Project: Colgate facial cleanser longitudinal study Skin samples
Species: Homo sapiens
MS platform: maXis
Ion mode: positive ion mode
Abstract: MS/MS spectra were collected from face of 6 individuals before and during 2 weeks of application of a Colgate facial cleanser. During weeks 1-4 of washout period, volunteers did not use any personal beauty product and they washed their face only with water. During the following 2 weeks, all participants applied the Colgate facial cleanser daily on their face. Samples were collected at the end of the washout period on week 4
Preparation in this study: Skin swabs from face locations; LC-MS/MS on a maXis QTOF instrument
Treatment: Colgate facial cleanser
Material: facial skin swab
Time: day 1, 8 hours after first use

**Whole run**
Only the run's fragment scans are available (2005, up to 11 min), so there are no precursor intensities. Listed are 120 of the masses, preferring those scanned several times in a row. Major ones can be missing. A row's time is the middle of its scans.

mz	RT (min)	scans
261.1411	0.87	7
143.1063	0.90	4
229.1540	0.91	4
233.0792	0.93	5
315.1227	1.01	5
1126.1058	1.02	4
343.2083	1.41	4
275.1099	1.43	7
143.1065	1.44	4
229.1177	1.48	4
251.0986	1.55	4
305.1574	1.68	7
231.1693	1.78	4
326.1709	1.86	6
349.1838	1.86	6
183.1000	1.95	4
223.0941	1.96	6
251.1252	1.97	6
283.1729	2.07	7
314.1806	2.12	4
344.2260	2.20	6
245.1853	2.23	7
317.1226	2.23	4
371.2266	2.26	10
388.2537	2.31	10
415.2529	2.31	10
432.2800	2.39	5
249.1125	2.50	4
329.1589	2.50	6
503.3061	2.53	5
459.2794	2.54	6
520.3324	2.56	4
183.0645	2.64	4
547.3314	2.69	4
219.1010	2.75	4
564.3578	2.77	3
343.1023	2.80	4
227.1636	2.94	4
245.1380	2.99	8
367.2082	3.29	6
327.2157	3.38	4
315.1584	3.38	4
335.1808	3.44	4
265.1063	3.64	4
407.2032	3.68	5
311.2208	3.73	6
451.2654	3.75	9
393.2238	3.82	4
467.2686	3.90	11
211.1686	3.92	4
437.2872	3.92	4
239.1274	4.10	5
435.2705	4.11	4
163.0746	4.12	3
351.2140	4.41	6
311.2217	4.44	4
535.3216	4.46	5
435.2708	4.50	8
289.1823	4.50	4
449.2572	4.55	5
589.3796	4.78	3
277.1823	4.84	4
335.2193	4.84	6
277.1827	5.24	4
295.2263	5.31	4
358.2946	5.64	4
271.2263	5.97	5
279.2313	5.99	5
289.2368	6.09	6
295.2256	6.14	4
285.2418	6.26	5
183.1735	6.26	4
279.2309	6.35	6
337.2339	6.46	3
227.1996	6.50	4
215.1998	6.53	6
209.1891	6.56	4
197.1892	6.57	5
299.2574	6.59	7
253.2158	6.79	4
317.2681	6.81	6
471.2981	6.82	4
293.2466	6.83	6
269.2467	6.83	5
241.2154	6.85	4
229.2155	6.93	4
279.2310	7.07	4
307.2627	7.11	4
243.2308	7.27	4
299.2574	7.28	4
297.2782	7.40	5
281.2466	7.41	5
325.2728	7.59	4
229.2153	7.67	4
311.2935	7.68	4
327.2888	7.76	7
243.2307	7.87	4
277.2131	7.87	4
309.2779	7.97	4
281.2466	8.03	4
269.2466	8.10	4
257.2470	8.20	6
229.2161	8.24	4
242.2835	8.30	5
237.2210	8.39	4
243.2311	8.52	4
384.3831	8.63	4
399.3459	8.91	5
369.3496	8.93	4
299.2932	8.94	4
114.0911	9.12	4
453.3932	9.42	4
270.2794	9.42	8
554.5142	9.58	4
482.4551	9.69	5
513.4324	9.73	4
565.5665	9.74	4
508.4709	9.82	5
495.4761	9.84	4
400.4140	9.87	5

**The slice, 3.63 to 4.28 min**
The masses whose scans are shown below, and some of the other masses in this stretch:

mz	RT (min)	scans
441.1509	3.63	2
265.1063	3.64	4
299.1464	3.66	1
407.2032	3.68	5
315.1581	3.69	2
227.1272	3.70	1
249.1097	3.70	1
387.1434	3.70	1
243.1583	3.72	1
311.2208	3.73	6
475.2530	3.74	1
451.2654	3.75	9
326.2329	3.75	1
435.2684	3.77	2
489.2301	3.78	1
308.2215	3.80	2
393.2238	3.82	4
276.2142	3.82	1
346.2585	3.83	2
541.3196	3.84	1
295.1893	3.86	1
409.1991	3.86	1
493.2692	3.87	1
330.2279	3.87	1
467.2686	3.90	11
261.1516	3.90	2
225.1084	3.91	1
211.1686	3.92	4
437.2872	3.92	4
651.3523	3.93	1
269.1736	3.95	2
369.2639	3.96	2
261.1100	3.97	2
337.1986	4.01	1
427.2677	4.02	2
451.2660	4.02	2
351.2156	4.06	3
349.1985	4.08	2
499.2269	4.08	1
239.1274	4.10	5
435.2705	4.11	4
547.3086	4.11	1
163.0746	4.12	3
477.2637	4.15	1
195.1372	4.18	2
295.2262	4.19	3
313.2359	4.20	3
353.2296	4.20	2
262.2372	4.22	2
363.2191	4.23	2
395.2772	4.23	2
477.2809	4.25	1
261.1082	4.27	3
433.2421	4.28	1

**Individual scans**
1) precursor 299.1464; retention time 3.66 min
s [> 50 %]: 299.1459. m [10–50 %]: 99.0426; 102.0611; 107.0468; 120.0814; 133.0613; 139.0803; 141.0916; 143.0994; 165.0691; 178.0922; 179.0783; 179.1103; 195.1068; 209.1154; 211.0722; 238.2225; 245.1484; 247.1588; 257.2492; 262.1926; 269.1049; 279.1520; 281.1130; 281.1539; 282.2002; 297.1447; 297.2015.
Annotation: Low-mass fragments fit 141.0916 C8H13O2+, 120.0814 C8H10N+. Formula: undetermined. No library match.

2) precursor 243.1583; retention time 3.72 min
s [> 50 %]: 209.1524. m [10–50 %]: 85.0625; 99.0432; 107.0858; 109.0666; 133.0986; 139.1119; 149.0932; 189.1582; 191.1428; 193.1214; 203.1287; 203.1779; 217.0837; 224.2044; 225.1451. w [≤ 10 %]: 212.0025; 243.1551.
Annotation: Tentative composition C13H23O4+.

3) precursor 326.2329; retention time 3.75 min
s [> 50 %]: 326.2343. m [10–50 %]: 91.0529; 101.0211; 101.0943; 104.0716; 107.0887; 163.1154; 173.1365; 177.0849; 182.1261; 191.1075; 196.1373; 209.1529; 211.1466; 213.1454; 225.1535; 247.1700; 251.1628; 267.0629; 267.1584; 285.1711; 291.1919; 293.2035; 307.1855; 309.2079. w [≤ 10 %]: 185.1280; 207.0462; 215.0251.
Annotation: Tentative composition C18H32NO4+.

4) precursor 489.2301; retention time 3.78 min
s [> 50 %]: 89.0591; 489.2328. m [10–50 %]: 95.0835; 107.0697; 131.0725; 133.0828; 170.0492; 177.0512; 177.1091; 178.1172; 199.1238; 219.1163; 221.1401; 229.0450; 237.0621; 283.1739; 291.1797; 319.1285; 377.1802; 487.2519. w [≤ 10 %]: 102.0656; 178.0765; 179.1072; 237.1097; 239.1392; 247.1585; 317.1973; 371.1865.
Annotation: Tentative composition C19H33N6O9+. This spectrum alone may not be enough to confirm it.
Annotated peaks:
- 89.0591: C4H9O2+
- 102.0656: C3H8N3O+
- 107.0697: C4H11O3+
- 178.1172: C6H16N3O3+
- 179.1072: C11H15O2+
- 199.1238: C13H15N2+
- 221.1401: C11H17N4O+
- 237.0621: C9H9N4O4+
- 239.1392: C12H19N2O3+
- 319.1285: C16H19N2O5+
- 371.1865: C11H27N6O8+ (C8H6O lost)
- 489.2328: precursor
Possible structures for C19H32N6O9 [M+H]+ (probability):
- CCC(C)C(NC(=O)C(CC(N)=O)NC(=O)C(CCC(=O)O)NC(=O)C(N)CC(N)=O)C(=O)O, p=0.06
- CC(C)CC(NC(=O)C(CC(N)=O)NC(=O)C(CCC(=O)O)NC(=O)C(N)CC(N)=O)C(=O)O (in silico), p=0.05
- none of these, p=0.89

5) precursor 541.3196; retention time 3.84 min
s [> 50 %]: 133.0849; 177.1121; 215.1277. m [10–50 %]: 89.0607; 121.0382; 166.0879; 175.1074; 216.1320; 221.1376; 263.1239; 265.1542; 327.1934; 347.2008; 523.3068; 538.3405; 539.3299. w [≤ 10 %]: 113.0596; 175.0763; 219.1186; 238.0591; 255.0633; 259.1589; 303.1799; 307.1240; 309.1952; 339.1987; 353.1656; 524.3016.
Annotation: Tentative composition C25H49O12+. This scan alone may not settle the call.
Annotated peaks:
- 89.0607: C4H9O2+
- 113.0596: C6H9O2+
- 133.0849: C6H13O3+
- 177.1121: C8H17O4+
- 215.1277: C11H19O4+
- 221.1376: C10H21O5+
- 255.0633: C15H11O4+
- 303.1799: C15H27O6+
- 339.1987: C15H31O8+
- 523.3068: C25H47O11+ (H2O lost)
Possible structures for C25H48O12 [M+H]+ (probability):
- C#CCOCCOCCOCCOCCOCCOCCOCCOCCOCCOCCOCCO, p=0.14
- none of these, p=0.86

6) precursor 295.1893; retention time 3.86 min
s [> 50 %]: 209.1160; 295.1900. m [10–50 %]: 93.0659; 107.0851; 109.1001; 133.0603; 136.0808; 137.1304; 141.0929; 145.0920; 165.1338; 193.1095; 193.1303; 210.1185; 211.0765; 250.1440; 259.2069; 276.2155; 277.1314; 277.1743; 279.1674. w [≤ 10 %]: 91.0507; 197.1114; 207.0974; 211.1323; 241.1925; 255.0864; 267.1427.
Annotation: Tentative composition C17H27O4+. This scan alone may not settle the call.

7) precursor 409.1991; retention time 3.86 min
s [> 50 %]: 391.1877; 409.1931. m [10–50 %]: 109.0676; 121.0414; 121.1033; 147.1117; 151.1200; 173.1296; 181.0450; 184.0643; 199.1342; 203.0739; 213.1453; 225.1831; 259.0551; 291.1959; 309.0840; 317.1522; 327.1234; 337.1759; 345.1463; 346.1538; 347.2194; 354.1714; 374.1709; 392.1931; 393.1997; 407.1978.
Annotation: Mass differences fit H2O to 391.1877. Low-mass fragments fit 147.1117 C6H15N2O2+. Formula: undetermined. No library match.

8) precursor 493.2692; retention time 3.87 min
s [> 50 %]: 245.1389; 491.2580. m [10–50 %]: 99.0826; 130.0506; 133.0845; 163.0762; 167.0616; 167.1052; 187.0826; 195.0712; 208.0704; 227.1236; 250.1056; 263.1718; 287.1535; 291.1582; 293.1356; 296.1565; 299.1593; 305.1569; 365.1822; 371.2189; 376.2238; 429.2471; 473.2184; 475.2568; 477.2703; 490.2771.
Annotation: Mass differences fit H2O to 475.2568. Formula: undetermined. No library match.

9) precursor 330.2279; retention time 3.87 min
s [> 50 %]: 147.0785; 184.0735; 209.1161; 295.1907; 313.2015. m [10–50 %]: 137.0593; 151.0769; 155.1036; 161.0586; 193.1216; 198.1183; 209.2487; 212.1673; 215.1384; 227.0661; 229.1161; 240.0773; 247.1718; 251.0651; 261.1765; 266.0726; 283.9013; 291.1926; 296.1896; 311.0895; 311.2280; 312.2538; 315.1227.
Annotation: Mass differences fit NH3 to 313.2015, H2O + NH3 to 295.1907. Formula: undetermined. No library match.

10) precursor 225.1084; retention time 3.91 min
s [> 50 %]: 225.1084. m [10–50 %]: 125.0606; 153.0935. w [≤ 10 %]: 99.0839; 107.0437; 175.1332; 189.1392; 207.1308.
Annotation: Tentative composition C10H18NaO4+. This scan alone may not settle the call.

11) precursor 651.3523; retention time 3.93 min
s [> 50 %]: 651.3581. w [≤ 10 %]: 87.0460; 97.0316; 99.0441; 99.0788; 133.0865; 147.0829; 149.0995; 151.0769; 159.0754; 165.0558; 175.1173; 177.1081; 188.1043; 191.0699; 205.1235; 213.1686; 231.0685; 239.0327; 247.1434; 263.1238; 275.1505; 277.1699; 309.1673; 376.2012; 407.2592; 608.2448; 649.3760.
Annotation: Tentative composition C29H56NaO14+. This ion alone may not settle the call.

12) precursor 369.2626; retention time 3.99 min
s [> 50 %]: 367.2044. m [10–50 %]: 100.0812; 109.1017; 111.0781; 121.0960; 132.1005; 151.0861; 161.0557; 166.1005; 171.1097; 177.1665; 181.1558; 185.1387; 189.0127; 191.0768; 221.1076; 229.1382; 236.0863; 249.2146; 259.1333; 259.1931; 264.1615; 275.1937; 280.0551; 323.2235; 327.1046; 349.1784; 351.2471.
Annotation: Tentative composition C21H37O5+. This scan alone may not settle the call. Much of the strong signal is not assigned to this ion.

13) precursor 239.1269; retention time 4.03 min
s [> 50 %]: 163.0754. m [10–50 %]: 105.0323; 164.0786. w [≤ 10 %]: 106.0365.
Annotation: Likely formula C13H18O4 ([M+H]+, ion C13H19O4+). Likely class: Benzene and substituted derivatives.
Annotated peaks:
- 105.0323: C7H5O+ (C6H14O3 lost)
- 163.0754: C10H11O2+ (C3H8O2 lost)

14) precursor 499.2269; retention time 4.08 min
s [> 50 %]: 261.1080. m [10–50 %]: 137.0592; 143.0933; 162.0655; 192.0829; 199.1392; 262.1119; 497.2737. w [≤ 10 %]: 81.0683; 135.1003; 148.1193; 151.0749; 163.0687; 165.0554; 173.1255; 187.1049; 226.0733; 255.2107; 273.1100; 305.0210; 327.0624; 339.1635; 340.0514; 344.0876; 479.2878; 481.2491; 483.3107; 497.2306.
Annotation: Elutes with scan 13, and together they fit one molecule, C13H18O4, as [M+H]+ there and [2M+Na]+ here. The ion is then C26H36NaO8+.
Annotated peaks:
- 135.1003: C6H15O3+
- 137.0592: C8H9O2+
- 151.0749: C9H11O2+
- 165.0554: C9H9O3+
- 255.2107: C19H27+
- 261.1080: C13H18NaO4+

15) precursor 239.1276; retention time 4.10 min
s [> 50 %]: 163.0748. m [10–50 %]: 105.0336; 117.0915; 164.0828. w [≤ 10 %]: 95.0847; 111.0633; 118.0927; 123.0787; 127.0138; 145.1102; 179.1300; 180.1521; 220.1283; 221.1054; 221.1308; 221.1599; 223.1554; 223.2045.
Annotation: Likely formula C13H18O4 ([M+H]+, ion C13H19O4+). Likely class: Benzene and substituted derivatives.
Annotated peaks:
- 105.0336: C7H5O+ (C6H14O3 lost)
- 117.0915: C6H13O2+ (C7H6O2 lost)
- 123.0787: C8H11O+ (C5H8O3 lost)
- 163.0748: C10H11O2+ (C3H8O2 lost)

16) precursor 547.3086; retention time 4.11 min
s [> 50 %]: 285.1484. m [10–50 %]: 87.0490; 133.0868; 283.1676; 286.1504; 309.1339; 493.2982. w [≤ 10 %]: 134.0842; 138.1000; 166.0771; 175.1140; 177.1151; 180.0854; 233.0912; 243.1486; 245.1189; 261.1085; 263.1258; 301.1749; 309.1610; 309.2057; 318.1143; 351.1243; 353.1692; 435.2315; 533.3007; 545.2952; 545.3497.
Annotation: Tentative composition C23H43N6O9+. This spectrum alone may not be enough to confirm it.
Annotated peaks:
- 133.0868: C6H13O3+
- 180.0854: C6H14NO5+
- 233.0912: C12H13N2O3+
- 243.1486: C15H19N2O+
- 285.1484: C18H21O3+
- 301.1749: C14H25N2O5+
- 309.1339: C16H21O6+
- 309.2057: C18H29O4+
- 351.1243: C10H19N6O8+ (C13H24O lost)
- 353.1692: C17H25N2O6+ (C6H18N4O3 lost)
- 493.2982: C20H41N6O8+ (C3H2O lost)

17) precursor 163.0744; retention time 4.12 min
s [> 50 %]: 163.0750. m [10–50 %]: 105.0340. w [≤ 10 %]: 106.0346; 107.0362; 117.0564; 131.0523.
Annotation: The ion is C10H11O2+. Possibly formed in the source.
Annotated peaks:
- 105.0340: C7H5O+ (C3H6O lost)
- 163.0750: precursor

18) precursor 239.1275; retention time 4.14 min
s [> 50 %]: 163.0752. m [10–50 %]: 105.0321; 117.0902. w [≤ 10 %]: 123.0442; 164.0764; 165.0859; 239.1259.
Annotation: Likely formula C13H18O4 ([M+H]+, ion C13H19O4+). Likely class: Benzene and substituted derivatives.
Annotated peaks:
- 105.0321: C7H5O+ (C6H14O3 lost)
- 117.0902: C6H13O2+ (C7H6O2 lost)
- 163.0752: C10H11O2+ (C3H8O2 lost)
- 239.1259: precursor

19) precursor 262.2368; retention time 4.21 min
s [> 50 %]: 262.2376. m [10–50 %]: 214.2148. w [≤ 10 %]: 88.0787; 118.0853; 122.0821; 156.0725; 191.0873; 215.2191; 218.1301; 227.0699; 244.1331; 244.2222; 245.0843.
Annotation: The ion is C14H32NO3+. This scan alone may not settle the call.
Annotated peaks:
- 118.0853: C5H12NO2+ (C9H20O lost)
- 122.0821: C4H12NO3+ (C10H20 lost)
- 214.2148: C13H28NO+ (CH4O2 lost)
- 262.2376: precursor
Possible structures for C14H31NO3 [M+H]+ (probability):
- N,N-bis(2-hydroxyethyl)decan-1-amine oxide, CCCCCCCCCC[N+]([O-])(CCO)CCO, p=0.11
- none of these, p=0.89

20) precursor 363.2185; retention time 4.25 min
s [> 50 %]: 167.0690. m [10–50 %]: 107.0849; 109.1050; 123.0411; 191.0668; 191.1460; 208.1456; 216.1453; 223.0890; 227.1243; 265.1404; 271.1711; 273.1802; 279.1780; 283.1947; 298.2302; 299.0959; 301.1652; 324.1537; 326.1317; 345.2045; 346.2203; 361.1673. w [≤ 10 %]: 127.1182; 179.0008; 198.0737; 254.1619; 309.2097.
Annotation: Tentative composition C21H31O5+. This scan alone may not settle the call.

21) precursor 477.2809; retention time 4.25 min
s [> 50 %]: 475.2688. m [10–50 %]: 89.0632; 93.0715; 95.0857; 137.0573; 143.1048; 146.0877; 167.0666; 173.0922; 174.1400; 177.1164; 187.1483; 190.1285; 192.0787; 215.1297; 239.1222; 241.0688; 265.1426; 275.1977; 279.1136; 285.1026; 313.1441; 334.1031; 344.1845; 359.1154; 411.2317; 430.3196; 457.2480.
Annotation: Low-mass fragments fit 95.0857 C7H11+. Formula: undetermined. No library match.

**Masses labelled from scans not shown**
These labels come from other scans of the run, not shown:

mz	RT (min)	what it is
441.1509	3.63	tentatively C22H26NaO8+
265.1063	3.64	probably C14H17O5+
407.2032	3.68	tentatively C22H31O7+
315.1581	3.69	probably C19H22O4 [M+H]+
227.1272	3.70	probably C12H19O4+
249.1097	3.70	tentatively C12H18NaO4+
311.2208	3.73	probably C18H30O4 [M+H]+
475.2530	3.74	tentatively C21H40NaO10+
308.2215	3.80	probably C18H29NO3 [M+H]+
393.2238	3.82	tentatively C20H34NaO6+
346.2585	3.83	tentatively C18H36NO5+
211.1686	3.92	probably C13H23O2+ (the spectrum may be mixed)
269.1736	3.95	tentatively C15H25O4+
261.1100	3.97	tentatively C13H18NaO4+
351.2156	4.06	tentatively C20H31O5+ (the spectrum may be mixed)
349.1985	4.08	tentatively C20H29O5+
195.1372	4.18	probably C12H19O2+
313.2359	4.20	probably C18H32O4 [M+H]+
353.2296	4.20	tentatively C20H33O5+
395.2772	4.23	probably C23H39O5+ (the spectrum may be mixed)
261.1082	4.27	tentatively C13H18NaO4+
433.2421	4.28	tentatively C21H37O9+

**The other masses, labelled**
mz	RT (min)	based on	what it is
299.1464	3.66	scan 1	unknown
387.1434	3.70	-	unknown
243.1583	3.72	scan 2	tentatively C13H23O4+
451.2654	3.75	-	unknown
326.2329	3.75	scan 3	tentatively C18H32NO4+
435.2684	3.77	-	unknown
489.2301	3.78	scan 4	tentatively C19H33N6O9+
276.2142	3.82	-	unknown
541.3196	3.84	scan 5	tentatively C25H49O12+
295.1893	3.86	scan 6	tentatively C17H27O4+
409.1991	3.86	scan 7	unknown
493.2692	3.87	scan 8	unknown
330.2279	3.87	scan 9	unknown
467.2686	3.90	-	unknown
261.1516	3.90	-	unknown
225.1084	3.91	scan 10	tentatively C10H18NaO4+
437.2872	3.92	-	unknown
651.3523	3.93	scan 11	tentatively C29H56NaO14+
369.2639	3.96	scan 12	tentatively C21H37O5+ (the spectrum may be mixed)
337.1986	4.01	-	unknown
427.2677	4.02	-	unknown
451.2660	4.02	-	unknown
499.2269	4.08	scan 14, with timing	probably [2M+Na]+ of the molecule that gives 239.1274 (C13H18O4)
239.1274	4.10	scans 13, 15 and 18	probably C13H18O4 [M+H]+
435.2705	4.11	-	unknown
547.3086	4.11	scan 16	tentatively C23H43N6O9+
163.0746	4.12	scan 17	C10H11O2+
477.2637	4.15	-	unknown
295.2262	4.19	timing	probably [M+H-H2O]+ of the molecule that gives 313.2359 (C18H32O4)
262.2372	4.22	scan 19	probably C14H32NO3+
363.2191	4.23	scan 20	tentatively C21H31O5+
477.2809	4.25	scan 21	unknown

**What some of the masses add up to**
- At 4.10 min, 2 masses probably come from one molecule, C13H18O4: 239.1274 [M+H]+ and 499.2269 [2M+Na]+.
- At 4.20 min, 2 masses probably come from one molecule, C18H32O4: 313.2359 [M+H]+ and 295.2262 [M+H-H2O]+.